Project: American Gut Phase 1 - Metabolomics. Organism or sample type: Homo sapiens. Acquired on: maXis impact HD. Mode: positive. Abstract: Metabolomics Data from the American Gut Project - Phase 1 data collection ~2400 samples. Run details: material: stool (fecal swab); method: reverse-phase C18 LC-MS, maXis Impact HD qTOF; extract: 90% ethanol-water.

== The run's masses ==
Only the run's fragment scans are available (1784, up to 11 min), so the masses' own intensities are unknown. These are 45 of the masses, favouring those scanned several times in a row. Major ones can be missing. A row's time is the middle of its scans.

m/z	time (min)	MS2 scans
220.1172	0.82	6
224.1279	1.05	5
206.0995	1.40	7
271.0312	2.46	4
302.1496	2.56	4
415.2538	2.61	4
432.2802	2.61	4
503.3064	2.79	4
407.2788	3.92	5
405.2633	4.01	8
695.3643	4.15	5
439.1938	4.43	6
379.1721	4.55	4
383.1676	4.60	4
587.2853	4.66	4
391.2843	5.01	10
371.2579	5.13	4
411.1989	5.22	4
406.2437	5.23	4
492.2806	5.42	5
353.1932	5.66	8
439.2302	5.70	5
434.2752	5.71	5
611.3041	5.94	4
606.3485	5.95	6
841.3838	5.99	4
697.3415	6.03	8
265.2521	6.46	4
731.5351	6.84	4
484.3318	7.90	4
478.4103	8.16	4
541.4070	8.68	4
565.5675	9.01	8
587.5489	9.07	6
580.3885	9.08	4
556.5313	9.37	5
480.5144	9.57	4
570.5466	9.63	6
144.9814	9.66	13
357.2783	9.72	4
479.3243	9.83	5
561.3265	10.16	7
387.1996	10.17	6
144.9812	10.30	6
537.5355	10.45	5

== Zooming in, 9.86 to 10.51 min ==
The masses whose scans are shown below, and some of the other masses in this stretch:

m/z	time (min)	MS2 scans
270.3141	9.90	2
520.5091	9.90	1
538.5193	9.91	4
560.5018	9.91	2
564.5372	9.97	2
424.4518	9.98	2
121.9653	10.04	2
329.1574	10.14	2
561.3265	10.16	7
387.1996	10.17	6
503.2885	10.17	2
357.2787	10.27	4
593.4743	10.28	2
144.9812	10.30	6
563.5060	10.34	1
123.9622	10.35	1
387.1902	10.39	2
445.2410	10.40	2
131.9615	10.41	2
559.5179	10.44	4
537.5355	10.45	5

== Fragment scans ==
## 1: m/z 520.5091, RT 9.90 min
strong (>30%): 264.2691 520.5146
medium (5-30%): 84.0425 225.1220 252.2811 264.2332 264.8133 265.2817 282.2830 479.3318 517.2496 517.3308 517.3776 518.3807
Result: Best ion formula, uncertain: C34H66NO2+. Much of the strong signal is not assigned to this ion.

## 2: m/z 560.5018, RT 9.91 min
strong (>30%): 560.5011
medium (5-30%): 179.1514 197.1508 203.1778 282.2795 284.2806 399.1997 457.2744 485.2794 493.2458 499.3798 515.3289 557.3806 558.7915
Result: Ion formula C36H66NO3+; adduct and structure open. A better scan would help confirm this.

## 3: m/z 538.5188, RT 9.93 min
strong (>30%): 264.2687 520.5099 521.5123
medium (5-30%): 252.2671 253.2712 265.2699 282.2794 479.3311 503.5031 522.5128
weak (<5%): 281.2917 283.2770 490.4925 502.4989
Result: Lipid: Cer 18:1;O2/16:0 (C34H67NO3, [M+H]+).
Fragment ions:
  264.2687 C18H34N+
  252.2671 C17H34N+

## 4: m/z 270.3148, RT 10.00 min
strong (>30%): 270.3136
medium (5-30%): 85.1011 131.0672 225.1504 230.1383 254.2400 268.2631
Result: Ion formula C18H40N+; adduct and structure open.

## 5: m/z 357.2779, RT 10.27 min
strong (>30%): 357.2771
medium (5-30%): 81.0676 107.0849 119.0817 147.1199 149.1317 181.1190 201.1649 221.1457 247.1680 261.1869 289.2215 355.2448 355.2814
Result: Ion formula C24H37O2+; adduct and structure open.

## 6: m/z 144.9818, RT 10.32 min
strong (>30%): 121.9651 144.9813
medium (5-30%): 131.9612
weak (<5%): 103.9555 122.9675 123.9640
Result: Likely inorganic or metal-containing ion. (p = 0.80)

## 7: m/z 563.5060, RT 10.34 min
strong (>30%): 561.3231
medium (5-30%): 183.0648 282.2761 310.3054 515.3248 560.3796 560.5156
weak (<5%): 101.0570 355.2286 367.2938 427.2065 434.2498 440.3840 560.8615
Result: Ion formula C36H67O4+; adduct and structure open. A better scan would help confirm this. Much of the strong signal is not assigned to this ion.

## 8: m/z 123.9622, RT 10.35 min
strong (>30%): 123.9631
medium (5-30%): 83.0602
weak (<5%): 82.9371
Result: Likely inorganic or metal-containing ion. A better scan would help confirm this. (p = 0.75)

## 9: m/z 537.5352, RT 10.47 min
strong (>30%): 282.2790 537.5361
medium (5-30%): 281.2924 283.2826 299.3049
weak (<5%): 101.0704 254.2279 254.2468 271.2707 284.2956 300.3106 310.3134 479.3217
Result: [M+H]+ of C34H68N2O2; a weak lead is N-[2-(hexadecanoylamino)ethyl]hexadecanamide, CCCCCCCCCCCCCCCC(=O)NCCNC(=O)CCCCCCCCCCCCCCC or something close to it. (p = 0.68). Class: Fatty Acyls.
Fragment ions:
  537.5361 precursor
  299.3049 C18H39N2O+
  282.2790 C18H36NO+
  281.2924 C18H37N2+

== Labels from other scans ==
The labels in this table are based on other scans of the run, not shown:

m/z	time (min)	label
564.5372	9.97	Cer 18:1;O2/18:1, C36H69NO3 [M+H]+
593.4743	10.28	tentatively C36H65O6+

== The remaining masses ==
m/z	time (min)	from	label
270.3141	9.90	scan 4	probably C18H40N+
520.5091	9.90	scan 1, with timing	probably [M+H-H2O]+ of the molecule that gives 538.5193 (Cer 18:1;O2/16:0)
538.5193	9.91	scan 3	Cer 18:1;O2/16:0, C34H67NO3 [M+H]+
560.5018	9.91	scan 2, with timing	probably C36H66NO3+, though it may just be [M+Na]+ of the molecule that gives 538.5193 (Cer 18:1;O2/16:0)
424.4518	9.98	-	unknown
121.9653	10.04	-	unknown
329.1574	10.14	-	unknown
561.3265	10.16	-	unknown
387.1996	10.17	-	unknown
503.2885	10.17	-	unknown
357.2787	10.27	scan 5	probably C24H37O2+
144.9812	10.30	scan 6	probably an inorganic or metal-containing ion
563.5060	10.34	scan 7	probably C36H67O4+ (the spectrum may be mixed)
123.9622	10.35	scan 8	probably an inorganic or metal-containing ion
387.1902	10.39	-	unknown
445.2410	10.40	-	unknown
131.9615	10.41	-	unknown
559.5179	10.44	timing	probably [M+Na]+ of the molecule that gives 537.5355 (tentatively N-[2-(hexadecanoylamino)ethyl]hexadecanamide or an isomer), usually a lab contaminant
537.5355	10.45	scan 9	tentatively N-[2-(hexadecanoylamino)ethyl]hexadecanamide or an isomer, C34H68N2O2 [M+H]+, usually a lab contaminant

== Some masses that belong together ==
- At 9.91 min, 2 masses probably come from one molecule, Cer 18:1;O2/16:0 (C34H67NO3): 538.5193 [M+H]+ and 520.5091 [M+H-H2O]+.
- At 10.45 min, 2 masses probably come from one molecule, tentatively N-[2-(hexadecanoylamino)ethyl]hexadecanamide or an isomer (C34H68N2O2), usually a lab contaminant: 537.5355 [M+H]+ and 559.5179 [M+Na]+.